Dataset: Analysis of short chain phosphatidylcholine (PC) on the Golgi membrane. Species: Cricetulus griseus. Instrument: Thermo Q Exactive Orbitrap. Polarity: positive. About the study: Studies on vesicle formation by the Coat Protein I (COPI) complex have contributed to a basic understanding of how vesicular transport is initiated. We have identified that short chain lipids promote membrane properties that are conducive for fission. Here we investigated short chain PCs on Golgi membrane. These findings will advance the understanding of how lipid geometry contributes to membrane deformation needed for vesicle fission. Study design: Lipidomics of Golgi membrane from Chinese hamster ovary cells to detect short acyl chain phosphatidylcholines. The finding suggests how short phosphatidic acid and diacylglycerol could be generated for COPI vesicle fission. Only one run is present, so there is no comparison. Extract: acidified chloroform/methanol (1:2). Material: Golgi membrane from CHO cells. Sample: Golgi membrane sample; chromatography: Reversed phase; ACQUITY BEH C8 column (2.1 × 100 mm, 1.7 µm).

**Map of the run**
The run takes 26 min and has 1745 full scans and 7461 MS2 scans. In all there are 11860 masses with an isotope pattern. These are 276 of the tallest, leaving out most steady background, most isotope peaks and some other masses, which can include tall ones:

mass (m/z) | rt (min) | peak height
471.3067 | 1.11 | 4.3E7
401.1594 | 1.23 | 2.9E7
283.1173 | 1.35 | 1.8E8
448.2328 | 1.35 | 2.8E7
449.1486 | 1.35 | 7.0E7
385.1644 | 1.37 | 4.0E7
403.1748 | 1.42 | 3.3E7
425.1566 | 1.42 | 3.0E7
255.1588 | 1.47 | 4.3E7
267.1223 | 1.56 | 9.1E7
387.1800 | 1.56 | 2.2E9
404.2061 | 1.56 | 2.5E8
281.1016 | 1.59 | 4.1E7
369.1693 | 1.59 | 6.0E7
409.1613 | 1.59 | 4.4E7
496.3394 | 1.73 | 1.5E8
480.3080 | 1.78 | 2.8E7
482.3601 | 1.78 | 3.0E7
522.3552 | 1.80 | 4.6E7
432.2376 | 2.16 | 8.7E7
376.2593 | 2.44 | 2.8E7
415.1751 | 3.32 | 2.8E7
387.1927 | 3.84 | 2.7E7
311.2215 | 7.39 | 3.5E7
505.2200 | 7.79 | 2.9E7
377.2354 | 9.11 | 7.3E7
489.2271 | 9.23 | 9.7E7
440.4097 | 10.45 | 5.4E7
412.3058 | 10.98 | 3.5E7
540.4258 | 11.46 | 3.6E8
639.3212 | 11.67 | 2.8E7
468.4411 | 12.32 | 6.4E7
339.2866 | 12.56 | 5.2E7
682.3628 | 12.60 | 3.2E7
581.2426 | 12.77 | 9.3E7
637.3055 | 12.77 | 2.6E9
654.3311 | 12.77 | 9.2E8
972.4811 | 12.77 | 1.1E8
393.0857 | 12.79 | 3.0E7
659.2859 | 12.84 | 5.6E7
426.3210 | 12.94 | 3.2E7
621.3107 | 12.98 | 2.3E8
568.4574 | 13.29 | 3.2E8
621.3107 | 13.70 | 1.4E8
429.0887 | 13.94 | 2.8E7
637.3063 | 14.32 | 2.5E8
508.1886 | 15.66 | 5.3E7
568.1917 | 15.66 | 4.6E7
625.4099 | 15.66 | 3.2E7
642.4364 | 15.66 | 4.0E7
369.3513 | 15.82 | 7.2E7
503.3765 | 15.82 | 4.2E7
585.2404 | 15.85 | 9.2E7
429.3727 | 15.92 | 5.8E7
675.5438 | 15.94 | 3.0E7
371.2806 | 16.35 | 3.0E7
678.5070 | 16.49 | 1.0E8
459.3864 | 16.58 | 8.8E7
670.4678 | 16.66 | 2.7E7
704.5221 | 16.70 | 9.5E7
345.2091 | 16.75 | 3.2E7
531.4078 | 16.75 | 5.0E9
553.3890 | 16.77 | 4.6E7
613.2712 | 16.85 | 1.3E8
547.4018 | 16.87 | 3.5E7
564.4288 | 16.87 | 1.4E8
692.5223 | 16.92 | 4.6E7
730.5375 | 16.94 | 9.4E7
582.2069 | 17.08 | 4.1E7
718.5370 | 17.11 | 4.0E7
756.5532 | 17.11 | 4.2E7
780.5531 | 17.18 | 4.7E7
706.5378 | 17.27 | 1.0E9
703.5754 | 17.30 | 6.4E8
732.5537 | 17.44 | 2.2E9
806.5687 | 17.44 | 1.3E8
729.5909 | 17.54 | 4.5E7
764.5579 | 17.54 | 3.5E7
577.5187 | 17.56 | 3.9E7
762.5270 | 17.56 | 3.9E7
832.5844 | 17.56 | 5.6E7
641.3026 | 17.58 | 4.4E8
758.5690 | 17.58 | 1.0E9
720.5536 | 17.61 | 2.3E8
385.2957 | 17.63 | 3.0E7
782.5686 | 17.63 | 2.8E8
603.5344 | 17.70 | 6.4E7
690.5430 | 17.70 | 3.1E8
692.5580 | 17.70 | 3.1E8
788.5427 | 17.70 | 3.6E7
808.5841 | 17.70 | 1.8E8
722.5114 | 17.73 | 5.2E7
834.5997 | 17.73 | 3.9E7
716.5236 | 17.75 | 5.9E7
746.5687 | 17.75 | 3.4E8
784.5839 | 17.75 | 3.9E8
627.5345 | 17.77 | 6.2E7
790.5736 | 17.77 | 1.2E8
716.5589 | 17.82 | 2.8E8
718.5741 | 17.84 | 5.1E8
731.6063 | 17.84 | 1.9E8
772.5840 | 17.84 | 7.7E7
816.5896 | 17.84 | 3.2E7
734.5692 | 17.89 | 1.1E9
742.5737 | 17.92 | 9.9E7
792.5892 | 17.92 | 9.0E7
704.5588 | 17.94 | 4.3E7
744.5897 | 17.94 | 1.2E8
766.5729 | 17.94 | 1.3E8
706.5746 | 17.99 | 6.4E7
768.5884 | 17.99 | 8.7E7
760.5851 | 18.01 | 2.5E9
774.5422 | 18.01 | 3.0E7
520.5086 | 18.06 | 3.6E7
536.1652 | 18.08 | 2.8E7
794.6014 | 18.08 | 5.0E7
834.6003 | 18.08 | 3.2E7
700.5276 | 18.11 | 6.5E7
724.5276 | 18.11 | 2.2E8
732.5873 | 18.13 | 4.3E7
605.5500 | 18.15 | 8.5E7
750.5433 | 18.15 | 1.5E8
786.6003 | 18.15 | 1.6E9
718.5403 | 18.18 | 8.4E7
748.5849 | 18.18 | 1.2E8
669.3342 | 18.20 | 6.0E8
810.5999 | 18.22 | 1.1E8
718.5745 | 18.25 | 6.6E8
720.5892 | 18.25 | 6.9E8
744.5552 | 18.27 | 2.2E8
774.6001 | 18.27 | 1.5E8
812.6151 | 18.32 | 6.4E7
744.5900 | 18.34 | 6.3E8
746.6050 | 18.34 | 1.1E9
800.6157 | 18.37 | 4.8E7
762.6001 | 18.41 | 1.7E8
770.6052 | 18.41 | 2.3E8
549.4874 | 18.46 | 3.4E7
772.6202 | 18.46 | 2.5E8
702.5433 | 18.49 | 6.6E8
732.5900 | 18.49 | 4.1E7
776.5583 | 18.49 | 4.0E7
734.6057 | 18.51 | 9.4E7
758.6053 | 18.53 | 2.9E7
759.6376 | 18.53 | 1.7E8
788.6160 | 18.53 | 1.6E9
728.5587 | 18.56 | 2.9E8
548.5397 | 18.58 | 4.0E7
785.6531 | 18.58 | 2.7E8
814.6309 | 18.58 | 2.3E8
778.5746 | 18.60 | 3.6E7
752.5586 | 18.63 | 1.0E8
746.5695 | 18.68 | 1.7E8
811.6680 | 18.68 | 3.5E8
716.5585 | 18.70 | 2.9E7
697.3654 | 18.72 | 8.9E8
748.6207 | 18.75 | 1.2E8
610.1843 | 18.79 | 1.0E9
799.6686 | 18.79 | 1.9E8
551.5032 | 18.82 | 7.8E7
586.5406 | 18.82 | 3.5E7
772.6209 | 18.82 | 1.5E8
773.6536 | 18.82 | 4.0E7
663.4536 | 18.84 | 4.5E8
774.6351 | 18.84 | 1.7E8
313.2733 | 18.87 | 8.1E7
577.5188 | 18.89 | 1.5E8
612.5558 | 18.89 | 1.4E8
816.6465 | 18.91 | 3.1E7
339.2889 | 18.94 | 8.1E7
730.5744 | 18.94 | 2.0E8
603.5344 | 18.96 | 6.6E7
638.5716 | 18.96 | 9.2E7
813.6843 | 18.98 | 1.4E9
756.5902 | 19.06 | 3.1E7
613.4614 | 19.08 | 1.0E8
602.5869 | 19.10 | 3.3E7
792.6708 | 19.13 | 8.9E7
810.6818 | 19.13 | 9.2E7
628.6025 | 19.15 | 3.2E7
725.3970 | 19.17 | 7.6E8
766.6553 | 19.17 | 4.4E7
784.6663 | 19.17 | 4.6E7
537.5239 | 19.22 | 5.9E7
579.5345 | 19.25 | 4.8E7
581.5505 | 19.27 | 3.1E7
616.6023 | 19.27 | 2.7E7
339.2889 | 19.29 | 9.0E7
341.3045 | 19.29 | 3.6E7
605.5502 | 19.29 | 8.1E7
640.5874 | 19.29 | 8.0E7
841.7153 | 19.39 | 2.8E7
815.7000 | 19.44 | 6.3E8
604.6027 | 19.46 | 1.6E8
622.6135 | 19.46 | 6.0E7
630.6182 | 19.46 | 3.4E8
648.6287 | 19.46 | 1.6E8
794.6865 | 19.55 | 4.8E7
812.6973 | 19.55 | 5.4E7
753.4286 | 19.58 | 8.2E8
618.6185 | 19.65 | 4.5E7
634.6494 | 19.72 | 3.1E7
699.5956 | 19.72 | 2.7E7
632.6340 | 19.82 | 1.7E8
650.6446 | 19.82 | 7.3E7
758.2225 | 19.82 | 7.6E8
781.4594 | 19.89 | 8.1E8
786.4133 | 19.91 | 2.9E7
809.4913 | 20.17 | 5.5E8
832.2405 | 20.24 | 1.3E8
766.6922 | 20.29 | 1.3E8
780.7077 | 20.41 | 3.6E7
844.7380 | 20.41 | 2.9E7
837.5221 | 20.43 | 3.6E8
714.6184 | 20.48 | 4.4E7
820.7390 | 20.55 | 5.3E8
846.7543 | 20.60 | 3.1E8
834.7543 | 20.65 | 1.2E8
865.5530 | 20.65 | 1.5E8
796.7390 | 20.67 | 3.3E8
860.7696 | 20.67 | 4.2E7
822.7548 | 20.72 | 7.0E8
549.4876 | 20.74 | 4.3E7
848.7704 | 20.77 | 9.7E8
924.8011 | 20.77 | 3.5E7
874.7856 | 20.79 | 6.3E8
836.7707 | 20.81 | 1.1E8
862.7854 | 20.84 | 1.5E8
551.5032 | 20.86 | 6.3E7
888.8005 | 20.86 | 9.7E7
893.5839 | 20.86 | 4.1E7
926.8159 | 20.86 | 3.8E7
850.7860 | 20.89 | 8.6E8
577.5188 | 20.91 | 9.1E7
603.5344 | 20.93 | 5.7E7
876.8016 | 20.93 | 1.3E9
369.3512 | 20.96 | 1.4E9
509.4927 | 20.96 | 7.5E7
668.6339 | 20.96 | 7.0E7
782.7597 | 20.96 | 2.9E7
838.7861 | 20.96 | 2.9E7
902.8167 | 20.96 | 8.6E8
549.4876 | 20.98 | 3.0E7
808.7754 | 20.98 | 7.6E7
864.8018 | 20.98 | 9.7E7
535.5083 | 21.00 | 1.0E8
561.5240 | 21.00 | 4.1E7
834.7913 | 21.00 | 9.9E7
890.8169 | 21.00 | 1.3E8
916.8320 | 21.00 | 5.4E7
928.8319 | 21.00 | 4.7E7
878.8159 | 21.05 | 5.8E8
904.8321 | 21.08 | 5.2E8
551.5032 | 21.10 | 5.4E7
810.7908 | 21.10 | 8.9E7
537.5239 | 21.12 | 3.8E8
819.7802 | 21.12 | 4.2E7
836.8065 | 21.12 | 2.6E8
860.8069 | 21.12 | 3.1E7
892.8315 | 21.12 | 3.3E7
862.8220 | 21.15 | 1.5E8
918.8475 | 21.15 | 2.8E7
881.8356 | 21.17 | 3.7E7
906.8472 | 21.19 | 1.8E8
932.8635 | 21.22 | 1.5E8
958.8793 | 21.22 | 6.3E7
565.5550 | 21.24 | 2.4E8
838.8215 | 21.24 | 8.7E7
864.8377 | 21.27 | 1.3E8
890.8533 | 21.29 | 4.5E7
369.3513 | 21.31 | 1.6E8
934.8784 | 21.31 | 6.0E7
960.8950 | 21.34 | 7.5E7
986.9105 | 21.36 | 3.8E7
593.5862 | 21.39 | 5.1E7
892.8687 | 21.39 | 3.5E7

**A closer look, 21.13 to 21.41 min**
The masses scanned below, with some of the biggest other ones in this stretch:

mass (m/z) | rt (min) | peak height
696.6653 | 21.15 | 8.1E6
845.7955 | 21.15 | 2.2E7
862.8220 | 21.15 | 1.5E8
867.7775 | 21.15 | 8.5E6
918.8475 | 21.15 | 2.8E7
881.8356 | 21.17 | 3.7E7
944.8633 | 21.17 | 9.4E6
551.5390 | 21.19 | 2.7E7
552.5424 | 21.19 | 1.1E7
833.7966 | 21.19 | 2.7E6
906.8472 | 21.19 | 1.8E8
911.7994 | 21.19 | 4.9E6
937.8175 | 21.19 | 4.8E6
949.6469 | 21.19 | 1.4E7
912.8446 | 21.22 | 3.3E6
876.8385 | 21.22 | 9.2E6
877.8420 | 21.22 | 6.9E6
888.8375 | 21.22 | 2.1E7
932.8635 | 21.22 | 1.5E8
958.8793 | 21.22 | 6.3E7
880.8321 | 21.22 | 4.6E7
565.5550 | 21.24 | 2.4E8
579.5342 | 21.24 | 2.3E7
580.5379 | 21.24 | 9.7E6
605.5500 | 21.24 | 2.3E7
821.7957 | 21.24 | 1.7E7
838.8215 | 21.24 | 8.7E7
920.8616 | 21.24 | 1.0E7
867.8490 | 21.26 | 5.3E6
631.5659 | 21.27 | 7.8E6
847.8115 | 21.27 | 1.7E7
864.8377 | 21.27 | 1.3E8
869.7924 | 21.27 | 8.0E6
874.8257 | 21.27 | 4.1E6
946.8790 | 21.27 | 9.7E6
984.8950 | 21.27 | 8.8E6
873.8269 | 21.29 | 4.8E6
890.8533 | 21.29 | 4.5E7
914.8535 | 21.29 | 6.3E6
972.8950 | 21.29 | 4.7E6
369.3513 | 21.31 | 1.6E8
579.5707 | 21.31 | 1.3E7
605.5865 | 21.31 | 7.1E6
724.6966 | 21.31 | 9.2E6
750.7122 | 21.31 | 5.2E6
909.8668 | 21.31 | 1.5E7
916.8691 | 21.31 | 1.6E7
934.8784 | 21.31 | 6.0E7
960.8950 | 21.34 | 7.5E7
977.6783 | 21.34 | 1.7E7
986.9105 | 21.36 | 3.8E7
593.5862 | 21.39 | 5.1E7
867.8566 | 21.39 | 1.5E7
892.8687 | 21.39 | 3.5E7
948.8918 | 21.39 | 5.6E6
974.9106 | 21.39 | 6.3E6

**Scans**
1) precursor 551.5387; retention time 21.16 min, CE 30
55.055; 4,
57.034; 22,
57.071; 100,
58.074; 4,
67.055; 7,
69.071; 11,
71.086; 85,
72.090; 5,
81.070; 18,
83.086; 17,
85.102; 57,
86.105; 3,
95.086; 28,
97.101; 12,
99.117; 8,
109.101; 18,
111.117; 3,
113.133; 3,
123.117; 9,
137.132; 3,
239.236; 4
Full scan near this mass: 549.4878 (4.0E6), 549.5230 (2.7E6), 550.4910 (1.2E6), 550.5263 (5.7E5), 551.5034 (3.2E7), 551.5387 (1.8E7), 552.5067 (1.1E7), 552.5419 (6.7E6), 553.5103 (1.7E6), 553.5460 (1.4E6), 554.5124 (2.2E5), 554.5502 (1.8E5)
By mass alone: 109.101 C8H13+, 99.117 C7H15+, 97.101 C7H13+, 95.086 C7H11+, 85.102 C6H13+, 83.086 C6H11+, 81.070 C6H9+, 71.086 C5H11+, 69.071 C5H9+, 67.055 C5H7+. No formula scored well. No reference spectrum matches. The spectrum may be mixed.

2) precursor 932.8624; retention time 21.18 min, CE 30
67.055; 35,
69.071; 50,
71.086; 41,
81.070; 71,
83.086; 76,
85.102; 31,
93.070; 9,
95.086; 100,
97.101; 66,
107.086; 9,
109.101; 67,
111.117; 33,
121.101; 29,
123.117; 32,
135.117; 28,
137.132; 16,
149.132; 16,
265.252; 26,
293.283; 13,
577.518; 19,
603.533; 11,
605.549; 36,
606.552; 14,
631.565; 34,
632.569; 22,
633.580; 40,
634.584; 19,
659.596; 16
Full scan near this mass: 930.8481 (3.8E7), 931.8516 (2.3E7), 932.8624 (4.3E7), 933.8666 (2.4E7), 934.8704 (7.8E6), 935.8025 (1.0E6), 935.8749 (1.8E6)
triacylglycerol; TG 56:2; C59H110O6; [M+NH4]+. Sum composition; the individual chains are not resolved.
Annotated peaks: 67.055: C5H7+; 69.071: C5H9+; 71.086: C5H11+; 81.070: C6H9+; 83.086: C6H11+; 85.102: C6H13+; 93.070: C7H9+; 95.086: C7H11+; 97.101: C7H13+; 107.086: C8H11+; 109.101: C8H13+; 111.117: C8H15+; 121.101: C9H13+; 135.117: C10H15+; 137.132: C10H17+; 149.132: C11H17+; 577.518: C37H69O4+; 631.565: C41H75O4+; 659.596: C43H79O4+

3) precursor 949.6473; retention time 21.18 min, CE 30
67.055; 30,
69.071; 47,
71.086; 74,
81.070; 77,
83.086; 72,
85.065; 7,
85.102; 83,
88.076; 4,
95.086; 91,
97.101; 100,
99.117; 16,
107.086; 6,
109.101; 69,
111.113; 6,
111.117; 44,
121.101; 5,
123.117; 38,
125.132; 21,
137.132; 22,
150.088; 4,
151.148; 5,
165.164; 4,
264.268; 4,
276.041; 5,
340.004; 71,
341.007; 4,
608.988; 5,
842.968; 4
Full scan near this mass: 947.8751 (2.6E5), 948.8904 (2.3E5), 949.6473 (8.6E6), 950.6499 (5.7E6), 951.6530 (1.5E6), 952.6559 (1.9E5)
By mass alone: 137.132 C10H17+, 125.132 C9H17+, 121.101 C9H13+, 111.117 C8H15+, 109.101 C8H13+, 107.086 C8H11+, 99.117 C7H15+, 97.101 C7H13+, 95.086 C7H11+, 85.102 C6H13+, 85.065 C5H9O+, 83.086 C6H11+, 81.070 C6H9+, 71.086 C5H11+, 69.071 C5H9+. No formula scored well. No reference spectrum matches.

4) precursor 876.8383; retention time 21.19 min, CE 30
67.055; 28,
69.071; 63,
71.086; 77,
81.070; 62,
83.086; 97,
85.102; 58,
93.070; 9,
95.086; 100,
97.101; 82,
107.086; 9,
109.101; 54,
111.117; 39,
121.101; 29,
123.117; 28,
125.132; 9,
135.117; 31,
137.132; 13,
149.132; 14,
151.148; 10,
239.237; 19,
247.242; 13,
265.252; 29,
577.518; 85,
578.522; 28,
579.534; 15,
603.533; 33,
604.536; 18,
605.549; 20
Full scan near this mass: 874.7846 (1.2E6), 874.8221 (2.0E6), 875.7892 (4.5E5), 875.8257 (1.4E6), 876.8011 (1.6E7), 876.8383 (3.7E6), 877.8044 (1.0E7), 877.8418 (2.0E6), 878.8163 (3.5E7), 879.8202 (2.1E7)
Best ion formula, uncertain: C56H110NO5+. The spectrum may be mixed.
Annotated peaks: 67.055: C5H7+; 69.071: C5H9+; 71.086: C5H11+; 81.070: C6H9+; 83.086: C6H11+; 85.102: C6H13+; 93.070: C7H9+; 95.086: C7H11+; 97.101: C7H13+; 107.086: C8H11+; 109.101: C8H13+; 111.117: C8H15+; 121.101: C9H13+; 125.132: C9H17+; 135.117: C10H15+; 137.132: C10H17+; 149.132: C11H17+; 151.148: C11H19+; 239.237: C16H31O+; 247.242: C18H31+; 579.534: C37H71O4+

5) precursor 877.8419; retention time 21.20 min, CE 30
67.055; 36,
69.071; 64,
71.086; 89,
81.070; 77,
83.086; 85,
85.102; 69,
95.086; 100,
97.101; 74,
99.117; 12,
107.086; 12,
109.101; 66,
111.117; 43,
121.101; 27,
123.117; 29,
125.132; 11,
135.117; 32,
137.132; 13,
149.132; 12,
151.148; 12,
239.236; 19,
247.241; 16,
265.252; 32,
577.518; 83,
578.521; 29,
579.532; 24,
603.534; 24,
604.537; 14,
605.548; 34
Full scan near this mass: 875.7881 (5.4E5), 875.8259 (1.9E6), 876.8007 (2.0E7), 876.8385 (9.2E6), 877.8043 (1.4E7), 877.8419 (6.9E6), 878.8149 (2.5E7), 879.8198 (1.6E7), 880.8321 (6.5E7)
By mass alone: 151.148 C11H19+, 149.132 C11H17+, 137.132 C10H17+, 135.117 C10H15+, 125.132 C9H17+, 121.101 C9H13+, 111.117 C8H15+, 109.101 C8H13+, 107.086 C8H11+, 99.117 C7H15+, 97.101 C7H13+, 95.086 C7H11+, 85.102 C6H13+, 83.086 C6H11+, 81.070 C6H9+, 71.086 C5H11+, 69.071 C5H9+, 67.055 C5H7+. No formula scored well. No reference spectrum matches. The spectrum may be mixed.

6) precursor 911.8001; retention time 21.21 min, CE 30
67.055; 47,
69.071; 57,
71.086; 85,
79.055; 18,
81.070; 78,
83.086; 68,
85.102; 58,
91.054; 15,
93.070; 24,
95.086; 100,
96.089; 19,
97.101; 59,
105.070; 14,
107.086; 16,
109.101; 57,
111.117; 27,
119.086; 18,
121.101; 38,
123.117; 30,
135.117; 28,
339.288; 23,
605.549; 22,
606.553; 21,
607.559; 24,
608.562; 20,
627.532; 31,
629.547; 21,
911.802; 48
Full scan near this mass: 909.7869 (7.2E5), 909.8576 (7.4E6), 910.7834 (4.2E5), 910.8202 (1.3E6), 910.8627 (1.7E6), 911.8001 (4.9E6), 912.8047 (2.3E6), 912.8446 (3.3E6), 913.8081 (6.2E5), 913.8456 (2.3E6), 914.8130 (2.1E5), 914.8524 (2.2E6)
C57H108NaO6+; most likely C57H108O6 as [M+Na]+. No structure assigned.
Annotated peaks: 67.055: C5H7+; 69.071: C5H9+; 71.086: C5H11+; 79.055: C6H7+; 81.070: C6H9+; 83.086: C6H11+; 85.102: C6H13+; 91.054: C7H7+; 93.070: C7H9+; 95.086: C7H11+; 97.101: C7H13+; 105.070: C8H9+; 107.086: C8H11+; 109.101: C8H13+; 111.117: C8H15+; 119.086: C9H11+; 121.101: C9H13+; 135.117: C10H15+; 339.288: C19H40NaO3+; 605.549: C37H74NaO4+; 627.532: C39H72NaO4+; 629.547: C39H74NaO4+; 911.802: C57H108NaO6+ (precursor)

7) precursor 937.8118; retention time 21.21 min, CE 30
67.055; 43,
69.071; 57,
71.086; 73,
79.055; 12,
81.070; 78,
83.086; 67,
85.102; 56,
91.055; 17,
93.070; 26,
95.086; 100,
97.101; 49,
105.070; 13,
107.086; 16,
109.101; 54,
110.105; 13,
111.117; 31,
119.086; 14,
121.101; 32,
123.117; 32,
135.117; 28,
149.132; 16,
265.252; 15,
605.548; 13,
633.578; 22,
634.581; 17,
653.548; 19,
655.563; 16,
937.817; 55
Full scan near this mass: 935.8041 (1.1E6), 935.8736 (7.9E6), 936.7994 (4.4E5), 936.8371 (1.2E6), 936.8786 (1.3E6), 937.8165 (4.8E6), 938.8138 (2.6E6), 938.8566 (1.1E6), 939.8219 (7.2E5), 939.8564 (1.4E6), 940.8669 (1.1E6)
Appears at about the same time as scan 2, and together they fit one molecule, C59H110O6, as [M+NH4]+ there and [M+Na]+ here. From this scan alone: By mass alone: 149.132 C11H17+, 135.117 C10H15+, 121.101 C9H13+, 119.086 C9H11+, 111.117 C8H15+, 109.101 C8H13+, 107.086 C8H11+, 105.070 C8H9+, 97.101 C7H13+, 95.086 C7H11+, 93.070 C7H9+, 91.055 C7H7+, 85.102 C6H13+, 83.086 C6H11+, 81.070 C6H9+, 79.055 C6H7+, 71.086 C5H11+, 69.071 C5H9+, 67.055 C5H7+. Often a marker: 91.055 (benzyl or tropylium); isomers are possible. No formula scored well. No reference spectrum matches.

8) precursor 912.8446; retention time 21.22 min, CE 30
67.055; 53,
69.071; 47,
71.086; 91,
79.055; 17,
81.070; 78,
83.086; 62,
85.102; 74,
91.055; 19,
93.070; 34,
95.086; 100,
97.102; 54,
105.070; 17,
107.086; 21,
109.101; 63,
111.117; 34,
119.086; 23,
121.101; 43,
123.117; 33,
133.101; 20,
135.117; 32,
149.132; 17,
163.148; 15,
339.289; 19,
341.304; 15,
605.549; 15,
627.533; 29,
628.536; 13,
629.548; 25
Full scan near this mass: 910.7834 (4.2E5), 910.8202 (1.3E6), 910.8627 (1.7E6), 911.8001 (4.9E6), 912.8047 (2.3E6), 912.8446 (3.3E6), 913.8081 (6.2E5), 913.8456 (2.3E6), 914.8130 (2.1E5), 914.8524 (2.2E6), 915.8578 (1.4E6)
By mass alone: 163.148 C12H19+, 149.132 C11H17+, 135.117 C10H15+, 133.101 C10H13+, 121.101 C9H13+, 119.086 C9H11+, 111.117 C8H15+, 109.101 C8H13+, 107.086 C8H11+, 105.070 C8H9+, 97.102 C7H13+, 95.086 C7H11+, 93.070 C7H9+, 91.055 C7H7+, 85.102 C6H13+, 83.086 C6H11+, 81.070 C6H9+, 79.055 C6H7+, 71.086 C5H11+, 69.071 C5H9+, 67.055 C5H7+. Often a marker: 91.055 (benzyl or tropylium); isomers are possible. No formula scored well. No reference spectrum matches.

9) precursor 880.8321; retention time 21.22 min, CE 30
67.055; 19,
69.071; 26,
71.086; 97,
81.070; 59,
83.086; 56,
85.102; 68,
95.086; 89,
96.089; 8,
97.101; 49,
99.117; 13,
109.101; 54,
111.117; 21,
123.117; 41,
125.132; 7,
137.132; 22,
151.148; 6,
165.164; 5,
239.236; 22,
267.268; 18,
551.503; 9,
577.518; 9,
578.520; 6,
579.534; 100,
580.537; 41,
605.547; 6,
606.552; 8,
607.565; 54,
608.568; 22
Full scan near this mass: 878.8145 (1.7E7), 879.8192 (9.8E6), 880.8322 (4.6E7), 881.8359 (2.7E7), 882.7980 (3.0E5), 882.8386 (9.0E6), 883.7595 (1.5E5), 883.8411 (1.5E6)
triacylglycerol; TG 52:0; C55H106O6; [M+NH4]+.
Annotated peaks: 67.055: C5H7+; 69.071: C5H9+; 71.086: C5H11+; 81.070: C6H9+; 83.086: C6H11+; 85.102: C6H13+; 95.086: C7H11+; 97.101: C7H13+; 99.117: C7H15+; 109.101: C8H13+; 111.117: C8H15+; 125.132: C9H17+; 137.132: C10H17+; 151.148: C11H19+; 165.164: C12H21+; 267.268: C18H35O+; 551.503: C35H67O4+

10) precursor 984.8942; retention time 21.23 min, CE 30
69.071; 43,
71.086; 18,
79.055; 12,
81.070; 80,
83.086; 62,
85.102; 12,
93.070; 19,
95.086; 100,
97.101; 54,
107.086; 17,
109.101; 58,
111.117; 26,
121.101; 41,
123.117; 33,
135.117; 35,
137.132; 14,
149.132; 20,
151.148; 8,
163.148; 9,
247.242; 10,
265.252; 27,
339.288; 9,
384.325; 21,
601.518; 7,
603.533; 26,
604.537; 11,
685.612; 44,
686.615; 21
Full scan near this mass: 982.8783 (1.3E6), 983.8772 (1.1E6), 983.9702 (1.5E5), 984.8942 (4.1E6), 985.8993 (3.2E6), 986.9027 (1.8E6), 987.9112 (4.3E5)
Lipid: TG 60:4 (C63H114O6, [M+NH4]+).
Annotated peaks: 69.071: C5H9+; 71.086: C5H11+; 79.055: C6H7+; 81.070: C6H9+; 83.086: C6H11+; 85.102: C6H13+; 93.070: C7H9+; 95.086: C7H11+; 97.101: C7H13+; 107.086: C8H11+; 109.101: C8H13+; 111.117: C8H15+; 121.101: C9H13+; 135.117: C10H15+; 137.132: C10H17+; 149.132: C11H17+; 151.148: C11H19+; 163.148: C12H19+; 247.242: C18H31+

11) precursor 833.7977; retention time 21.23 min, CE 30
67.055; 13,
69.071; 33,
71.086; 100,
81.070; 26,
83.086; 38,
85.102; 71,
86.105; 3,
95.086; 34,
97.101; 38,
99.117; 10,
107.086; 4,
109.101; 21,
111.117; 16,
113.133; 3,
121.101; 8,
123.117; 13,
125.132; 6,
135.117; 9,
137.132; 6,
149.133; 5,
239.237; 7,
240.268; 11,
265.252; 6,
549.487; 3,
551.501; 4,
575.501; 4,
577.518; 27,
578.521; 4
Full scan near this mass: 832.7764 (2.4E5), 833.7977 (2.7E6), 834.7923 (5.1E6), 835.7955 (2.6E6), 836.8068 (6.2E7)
By mass alone: 137.132 C10H17+, 135.117 C10H15+, 125.132 C9H17+, 121.101 C9H13+, 111.117 C8H15+, 109.101 C8H13+, 99.117 C7H15+, 97.101 C7H13+, 95.086 C7H11+, 85.102 C6H13+, 83.086 C6H11+, 81.070 C6H9+, 71.086 C5H11+, 69.071 C5H9+, 67.055 C5H7+. No formula scored well. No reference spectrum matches.

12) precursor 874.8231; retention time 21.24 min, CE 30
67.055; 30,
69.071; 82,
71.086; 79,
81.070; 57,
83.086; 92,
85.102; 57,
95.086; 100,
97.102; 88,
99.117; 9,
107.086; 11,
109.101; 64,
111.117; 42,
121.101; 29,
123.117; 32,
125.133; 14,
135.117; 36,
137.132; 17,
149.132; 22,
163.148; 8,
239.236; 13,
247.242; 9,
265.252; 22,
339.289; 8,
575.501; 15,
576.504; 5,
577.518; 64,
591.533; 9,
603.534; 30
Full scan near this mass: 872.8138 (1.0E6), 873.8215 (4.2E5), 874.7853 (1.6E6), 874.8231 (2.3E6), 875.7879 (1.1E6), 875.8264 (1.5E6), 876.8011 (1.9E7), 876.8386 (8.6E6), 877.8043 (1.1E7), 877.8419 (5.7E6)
By mass alone: 163.148 C12H19+, 149.132 C11H17+, 137.132 C10H17+, 135.117 C10H15+, 125.133 C9H17+, 121.101 C9H13+, 111.117 C8H15+, 109.101 C8H13+, 107.086 C8H11+, 99.117 C7H15+, 97.102 C7H13+, 95.086 C7H11+, 85.102 C6H13+, 83.086 C6H11+, 81.070 C6H9+, 71.086 C5H11+, 69.071 C5H9+, 67.055 C5H7+. No formula scored well. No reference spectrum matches. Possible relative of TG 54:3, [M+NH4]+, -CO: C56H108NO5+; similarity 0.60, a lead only.

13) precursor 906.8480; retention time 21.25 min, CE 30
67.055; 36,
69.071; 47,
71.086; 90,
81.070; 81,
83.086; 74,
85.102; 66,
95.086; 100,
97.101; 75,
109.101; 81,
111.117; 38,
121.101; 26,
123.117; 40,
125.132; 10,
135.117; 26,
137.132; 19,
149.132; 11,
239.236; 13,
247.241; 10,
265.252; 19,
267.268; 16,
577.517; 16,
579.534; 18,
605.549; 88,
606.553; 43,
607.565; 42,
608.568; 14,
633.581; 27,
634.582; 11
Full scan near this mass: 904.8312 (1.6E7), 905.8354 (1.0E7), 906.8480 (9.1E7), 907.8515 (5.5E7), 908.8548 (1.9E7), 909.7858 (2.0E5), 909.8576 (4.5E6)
Elutes with scan 6, and together they fit one molecule, C57H108O6, as [M+Na]+ there and [M+NH4]+ here. Level 3: TG 54:1 | C57H108O6 | [M+NH4]+.
Annotated peaks: 67.055: C5H7+; 69.071: C5H9+; 71.086: C5H11+; 81.070: C6H9+; 83.086: C6H11+; 85.102: C6H13+; 95.086: C7H11+; 97.101: C7H13+; 109.101: C8H13+; 111.117: C8H15+; 121.101: C9H13+; 125.132: C9H17+; 135.117: C10H15+; 137.132: C10H17+; 149.132: C11H17+; 579.534: C37H71O4+; 633.581: C41H77O4+

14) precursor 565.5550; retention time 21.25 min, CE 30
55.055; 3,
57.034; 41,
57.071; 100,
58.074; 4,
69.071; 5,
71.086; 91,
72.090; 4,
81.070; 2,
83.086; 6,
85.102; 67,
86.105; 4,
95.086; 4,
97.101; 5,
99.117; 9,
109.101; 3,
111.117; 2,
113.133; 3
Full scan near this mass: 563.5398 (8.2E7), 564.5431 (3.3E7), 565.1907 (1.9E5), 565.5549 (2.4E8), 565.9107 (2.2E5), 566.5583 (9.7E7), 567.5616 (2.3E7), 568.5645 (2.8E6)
By mass alone: 99.117 C7H15+, 97.101 C7H13+, 85.102 C6H13+, 83.086 C6H11+, 71.086 C5H11+. No formula scored well. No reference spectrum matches.

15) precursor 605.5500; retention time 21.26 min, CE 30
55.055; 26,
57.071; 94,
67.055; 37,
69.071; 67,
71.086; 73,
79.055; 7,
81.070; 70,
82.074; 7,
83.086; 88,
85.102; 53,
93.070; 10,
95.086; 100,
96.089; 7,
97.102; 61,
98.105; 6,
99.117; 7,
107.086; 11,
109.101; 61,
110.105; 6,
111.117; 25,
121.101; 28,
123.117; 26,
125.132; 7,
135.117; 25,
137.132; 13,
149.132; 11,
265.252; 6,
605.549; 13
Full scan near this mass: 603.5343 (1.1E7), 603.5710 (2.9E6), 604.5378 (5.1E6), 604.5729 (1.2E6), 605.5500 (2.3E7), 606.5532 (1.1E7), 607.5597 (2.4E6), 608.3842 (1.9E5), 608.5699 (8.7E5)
Ion formula C39H73O4+; adduct and structure open. Likely class: Glycerolipids.
Annotated peaks: 55.055: C4H7+; 57.071: C4H9+; 67.055: C5H7+; 69.071: C5H9+; 71.086: C5H11+; 79.055: C6H7+; 81.070: C6H9+; 83.086: C6H11+; 85.102: C6H13+; 93.070: C7H9+; 95.086: C7H11+; 97.102: C7H13+; 99.117: C7H15+; 107.086: C8H11+; 109.101: C8H13+; 111.117: C8H15+; 121.101: C9H13+; 125.132: C9H17+; 135.117: C10H15+; 137.132: C10H17+; 149.132: C11H17+; 265.252: C18H33O+; 605.549: C39H73O4+ (precursor)

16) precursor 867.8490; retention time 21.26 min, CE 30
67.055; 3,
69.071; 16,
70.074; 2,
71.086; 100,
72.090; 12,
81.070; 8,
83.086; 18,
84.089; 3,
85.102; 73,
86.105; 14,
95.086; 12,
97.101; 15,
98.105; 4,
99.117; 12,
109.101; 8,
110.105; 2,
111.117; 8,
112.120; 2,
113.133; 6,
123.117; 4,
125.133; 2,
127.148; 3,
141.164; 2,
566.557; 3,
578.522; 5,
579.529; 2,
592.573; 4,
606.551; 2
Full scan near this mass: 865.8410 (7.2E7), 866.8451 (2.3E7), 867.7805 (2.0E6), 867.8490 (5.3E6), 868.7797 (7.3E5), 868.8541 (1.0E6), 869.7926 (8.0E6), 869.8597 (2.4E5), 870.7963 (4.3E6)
By mass alone: 113.133 C8H17+, 111.117 C8H15+, 109.101 C8H13+, 99.117 C7H15+, 97.101 C7H13+, 95.086 C7H11+, 85.102 C6H13+, 83.086 C6H11+, 81.070 C6H9+, 71.086 C5H11+, 69.071 C5H9+. No formula scored well. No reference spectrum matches.

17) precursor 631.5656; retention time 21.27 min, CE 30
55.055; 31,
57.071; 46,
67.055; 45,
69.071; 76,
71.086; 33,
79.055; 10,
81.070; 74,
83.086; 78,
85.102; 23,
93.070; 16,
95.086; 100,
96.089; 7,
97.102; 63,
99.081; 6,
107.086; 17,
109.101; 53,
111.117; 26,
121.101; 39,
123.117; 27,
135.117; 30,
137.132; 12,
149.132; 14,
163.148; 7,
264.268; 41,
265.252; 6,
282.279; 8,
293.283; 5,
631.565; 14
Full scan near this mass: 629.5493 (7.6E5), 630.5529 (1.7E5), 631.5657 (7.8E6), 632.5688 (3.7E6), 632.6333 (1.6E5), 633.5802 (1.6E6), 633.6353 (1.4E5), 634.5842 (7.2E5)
Ion formula C41H75O4+; adduct and structure open. Likely class: Glycerolipids.
Annotated peaks: 55.055: C4H7+; 57.071: C4H9+; 67.055: C5H7+; 69.071: C5H9+; 71.086: C5H11+; 79.055: C6H7+; 81.070: C6H9+; 83.086: C6H11+; 85.102: C6H13+; 93.070: C7H9+; 95.086: C7H11+; 97.102: C7H13+; 99.081: C6H11O+; 107.086: C8H11+; 109.101: C8H13+; 111.117: C8H15+; 121.101: C9H13+; 135.117: C10H15+; 137.132: C10H17+; 149.132: C11H17+; 163.148: C12H19+; 265.252: C18H33O+; 293.283: C20H37O+; 631.565: C41H75O4+ (precursor)

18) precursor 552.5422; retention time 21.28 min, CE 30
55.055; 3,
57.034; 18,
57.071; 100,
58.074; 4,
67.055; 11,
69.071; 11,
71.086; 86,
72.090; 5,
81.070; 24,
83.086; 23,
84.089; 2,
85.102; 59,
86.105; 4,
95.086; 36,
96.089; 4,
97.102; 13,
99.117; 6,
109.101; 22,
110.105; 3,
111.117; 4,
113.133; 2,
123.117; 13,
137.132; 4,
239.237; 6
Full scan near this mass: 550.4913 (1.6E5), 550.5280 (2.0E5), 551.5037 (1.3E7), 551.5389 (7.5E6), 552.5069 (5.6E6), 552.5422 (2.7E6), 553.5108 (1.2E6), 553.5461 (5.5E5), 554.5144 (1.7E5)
By mass alone: 109.101 C8H13+, 99.117 C7H15+, 97.102 C7H13+, 95.086 C7H11+, 85.102 C6H13+, 83.086 C6H11+, 81.070 C6H9+, 71.086 C5H11+, 69.071 C5H9+, 67.055 C5H7+. No formula scored well. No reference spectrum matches. The spectrum may be mixed.

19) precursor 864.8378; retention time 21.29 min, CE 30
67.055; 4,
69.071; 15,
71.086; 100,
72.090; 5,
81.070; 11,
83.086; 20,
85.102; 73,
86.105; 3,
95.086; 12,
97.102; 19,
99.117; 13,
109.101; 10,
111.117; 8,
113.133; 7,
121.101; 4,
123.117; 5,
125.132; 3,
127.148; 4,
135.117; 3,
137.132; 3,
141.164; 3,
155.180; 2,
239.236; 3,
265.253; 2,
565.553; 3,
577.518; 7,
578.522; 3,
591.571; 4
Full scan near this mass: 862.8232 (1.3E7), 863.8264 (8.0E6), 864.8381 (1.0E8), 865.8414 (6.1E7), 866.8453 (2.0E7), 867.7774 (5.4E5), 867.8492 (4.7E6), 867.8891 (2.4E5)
Best ion formula, uncertain: C55H110NO5+.
Annotated peaks: 69.071: C5H9+; 71.086: C5H11+; 81.070: C6H9+; 83.086: C6H11+; 85.102: C6H13+; 95.086: C7H11+; 97.102: C7H13+; 99.117: C7H15+; 109.101: C8H13+; 111.117: C8H15+; 113.133: C8H17+; 127.148: C9H19+; 591.571: C39H75O3+

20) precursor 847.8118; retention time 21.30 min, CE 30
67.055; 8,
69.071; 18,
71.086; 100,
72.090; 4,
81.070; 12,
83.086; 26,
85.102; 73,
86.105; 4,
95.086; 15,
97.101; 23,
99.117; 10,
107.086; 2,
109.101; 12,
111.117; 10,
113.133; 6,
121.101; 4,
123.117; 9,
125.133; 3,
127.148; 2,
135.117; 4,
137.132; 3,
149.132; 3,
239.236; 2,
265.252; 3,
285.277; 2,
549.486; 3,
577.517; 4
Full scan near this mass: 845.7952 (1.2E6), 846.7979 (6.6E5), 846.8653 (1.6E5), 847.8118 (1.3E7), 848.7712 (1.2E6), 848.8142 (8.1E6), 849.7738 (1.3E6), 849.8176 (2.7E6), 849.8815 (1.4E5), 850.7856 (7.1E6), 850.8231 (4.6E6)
Elutes with scan 19, and the two masses fit one molecule, C55H106O5, as [M+NH4]+ there and [M+H]+ here. So this ion is probably C55H107O5+.
Annotated peaks: 67.055: C5H7+; 69.071: C5H9+; 71.086: C5H11+; 81.070: C6H9+; 83.086: C6H11+; 85.102: C6H13+; 95.086: C7H11+; 97.101: C7H13+; 99.117: C7H15+; 109.101: C8H13+; 111.117: C8H15+; 113.133: C8H17+; 121.101: C9H13+; 135.117: C10H15+

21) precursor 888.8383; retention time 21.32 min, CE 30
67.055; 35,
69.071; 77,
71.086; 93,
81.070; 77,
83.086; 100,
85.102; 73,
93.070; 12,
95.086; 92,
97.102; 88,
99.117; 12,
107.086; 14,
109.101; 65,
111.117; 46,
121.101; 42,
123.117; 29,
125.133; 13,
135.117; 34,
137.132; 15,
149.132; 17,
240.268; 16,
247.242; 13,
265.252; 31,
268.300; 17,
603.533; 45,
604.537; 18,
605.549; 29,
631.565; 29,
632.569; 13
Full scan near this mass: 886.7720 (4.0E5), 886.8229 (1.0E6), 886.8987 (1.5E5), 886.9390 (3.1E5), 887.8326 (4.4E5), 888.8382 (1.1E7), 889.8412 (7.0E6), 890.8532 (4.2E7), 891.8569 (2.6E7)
Best ion formula, uncertain: C57H110NO5+.
Annotated peaks: 67.055: C5H7+; 69.071: C5H9+; 71.086: C5H11+; 81.070: C6H9+; 83.086: C6H11+; 85.102: C6H13+; 93.070: C7H9+; 95.086: C7H11+; 97.102: C7H13+; 99.117: C7H15+; 107.086: C8H11+; 109.101: C8H13+; 111.117: C8H15+; 121.101: C9H13+; 125.133: C9H17+; 135.117: C10H15+; 137.132: C10H17+; 149.132: C11H17+; 247.242: C18H31+; 268.300: C18H38N+; 605.549: C39H73O4+; 631.565: C41H75O4+

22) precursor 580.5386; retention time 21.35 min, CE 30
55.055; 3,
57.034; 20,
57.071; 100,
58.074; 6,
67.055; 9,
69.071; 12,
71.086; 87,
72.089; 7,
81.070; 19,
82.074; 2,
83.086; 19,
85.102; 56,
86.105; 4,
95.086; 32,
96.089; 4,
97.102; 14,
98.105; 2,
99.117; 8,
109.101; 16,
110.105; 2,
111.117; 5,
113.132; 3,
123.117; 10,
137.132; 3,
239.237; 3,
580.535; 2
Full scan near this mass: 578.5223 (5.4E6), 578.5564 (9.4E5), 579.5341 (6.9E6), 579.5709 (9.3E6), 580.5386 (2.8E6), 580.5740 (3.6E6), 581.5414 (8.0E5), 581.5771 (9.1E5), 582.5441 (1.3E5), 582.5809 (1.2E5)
Best ion formula, uncertain: C37H71O4+. The spectrum may be mixed.

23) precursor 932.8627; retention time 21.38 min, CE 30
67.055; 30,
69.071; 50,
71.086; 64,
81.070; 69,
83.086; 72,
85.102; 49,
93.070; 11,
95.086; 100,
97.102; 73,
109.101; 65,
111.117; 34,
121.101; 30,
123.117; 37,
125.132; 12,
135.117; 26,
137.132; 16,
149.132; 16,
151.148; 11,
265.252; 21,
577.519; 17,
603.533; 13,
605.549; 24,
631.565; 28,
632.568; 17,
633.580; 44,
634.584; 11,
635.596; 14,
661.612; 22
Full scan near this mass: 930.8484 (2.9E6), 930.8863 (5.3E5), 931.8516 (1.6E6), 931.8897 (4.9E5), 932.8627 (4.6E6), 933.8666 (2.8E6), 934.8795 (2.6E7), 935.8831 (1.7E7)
Level 3: TG 56:2 | C59H110O6 | [M+NH4]+.
Annotated peaks: 67.055: C5H7+; 69.071: C5H9+; 71.086: C5H11+; 81.070: C6H9+; 83.086: C6H11+; 85.102: C6H13+; 93.070: C7H9+; 95.086: C7H11+; 97.102: C7H13+; 109.101: C8H13+; 111.117: C8H15+; 121.101: C9H13+; 125.132: C9H17+; 135.117: C10H15+; 137.132: C10H17+; 149.132: C11H17+; 151.148: C11H19+; 577.519: C37H69O4+; 631.565: C41H75O4+

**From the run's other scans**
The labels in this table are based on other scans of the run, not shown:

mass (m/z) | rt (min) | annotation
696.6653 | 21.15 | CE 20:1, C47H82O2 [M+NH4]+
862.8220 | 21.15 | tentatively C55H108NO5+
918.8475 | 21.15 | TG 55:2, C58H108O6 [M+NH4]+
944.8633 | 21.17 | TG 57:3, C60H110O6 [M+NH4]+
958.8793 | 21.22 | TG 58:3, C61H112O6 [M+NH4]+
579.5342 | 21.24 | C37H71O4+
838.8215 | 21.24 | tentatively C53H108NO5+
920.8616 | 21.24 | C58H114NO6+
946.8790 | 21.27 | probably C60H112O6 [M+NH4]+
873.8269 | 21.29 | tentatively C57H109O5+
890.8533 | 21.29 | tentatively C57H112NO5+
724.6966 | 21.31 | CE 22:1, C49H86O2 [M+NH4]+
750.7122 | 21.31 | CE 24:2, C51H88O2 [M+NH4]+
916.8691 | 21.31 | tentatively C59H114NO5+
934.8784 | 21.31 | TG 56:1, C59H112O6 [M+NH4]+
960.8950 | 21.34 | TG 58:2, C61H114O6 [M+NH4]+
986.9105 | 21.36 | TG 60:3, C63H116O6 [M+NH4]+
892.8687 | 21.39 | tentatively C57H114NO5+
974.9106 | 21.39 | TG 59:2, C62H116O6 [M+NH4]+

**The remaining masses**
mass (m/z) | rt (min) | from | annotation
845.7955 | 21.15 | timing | probably [M+H]+ of the molecule that gives 862.8220 (tentatively C55H104O5)
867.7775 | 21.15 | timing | probably [M+Na]+ of the molecule that gives 862.8220 (tentatively C55H104O5)
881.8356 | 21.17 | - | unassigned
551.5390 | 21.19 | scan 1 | unassigned
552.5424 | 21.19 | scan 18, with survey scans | probably an isotope peak of 551.5390
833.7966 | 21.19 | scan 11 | unassigned
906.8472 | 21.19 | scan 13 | TG 54:1, C57H108O6 [M+NH4]+
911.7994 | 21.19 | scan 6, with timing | probably [M+Na]+ of the molecule that gives 906.8472 (TG 54:1)
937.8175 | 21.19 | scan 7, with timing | probably [M+Na]+ of the molecule that gives 932.8635 (TG 56:2)
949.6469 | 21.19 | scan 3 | unassigned
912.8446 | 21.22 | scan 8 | unassigned
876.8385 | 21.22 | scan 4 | tentatively C56H110NO5+ (the spectrum may be mixed)
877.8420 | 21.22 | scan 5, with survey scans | probably an isotope peak of 876.8385
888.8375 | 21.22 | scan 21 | tentatively C57H110NO5+
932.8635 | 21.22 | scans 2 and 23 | TG 56:2, C59H110O6 [M+NH4]+
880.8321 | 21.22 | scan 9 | TG 52:0, C55H106O6 [M+NH4]+
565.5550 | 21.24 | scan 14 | unassigned
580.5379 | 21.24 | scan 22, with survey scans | probably an isotope peak of 579.5342
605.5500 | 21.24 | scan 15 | C39H73O4+
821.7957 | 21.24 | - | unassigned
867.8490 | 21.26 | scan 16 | unassigned
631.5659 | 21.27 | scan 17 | C41H75O4+
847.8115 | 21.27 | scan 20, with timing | probably [M+H]+ of the molecule that gives 864.8377 (tentatively C55H106O5)
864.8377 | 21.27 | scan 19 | tentatively C55H110NO5+, which with 847.8115 and 869.7924 fits [M+NH4]+ of C55H106O5
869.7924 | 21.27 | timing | probably [M+Na]+ of the molecule that gives 864.8377 (tentatively C55H106O5)
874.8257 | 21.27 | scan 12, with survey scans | probably an isotope peak of 873.8269
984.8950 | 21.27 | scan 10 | TG 60:4, C63H114O6 [M+NH4]+
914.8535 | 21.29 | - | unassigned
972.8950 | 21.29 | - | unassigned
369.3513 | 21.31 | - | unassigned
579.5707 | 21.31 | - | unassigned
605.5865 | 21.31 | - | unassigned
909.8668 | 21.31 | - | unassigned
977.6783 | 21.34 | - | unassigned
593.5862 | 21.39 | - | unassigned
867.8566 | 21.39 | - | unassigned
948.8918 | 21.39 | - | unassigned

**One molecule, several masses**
- At 21.15 min, 3 masses probably come from one molecule, C55H104O5: 862.8220 [M+NH4]+, 845.7955 [M+H]+ and 867.7775 [M+Na]+.
- At 21.19 min, 2 masses probably come from one molecule, TG 54:1 (C57H108O6): 906.8472 [M+NH4]+ and 911.7994 [M+Na]+.
- At 21.22 min, 2 masses probably come from one molecule, TG 56:2 (C59H110O6): 932.8635 [M+NH4]+ and 937.8175 [M+Na]+.
- At 21.27 min, 3 masses probably come from one molecule, C55H106O5: 864.8377 [M+NH4]+, 847.8115 [M+H]+ and 869.7924 [M+Na]+.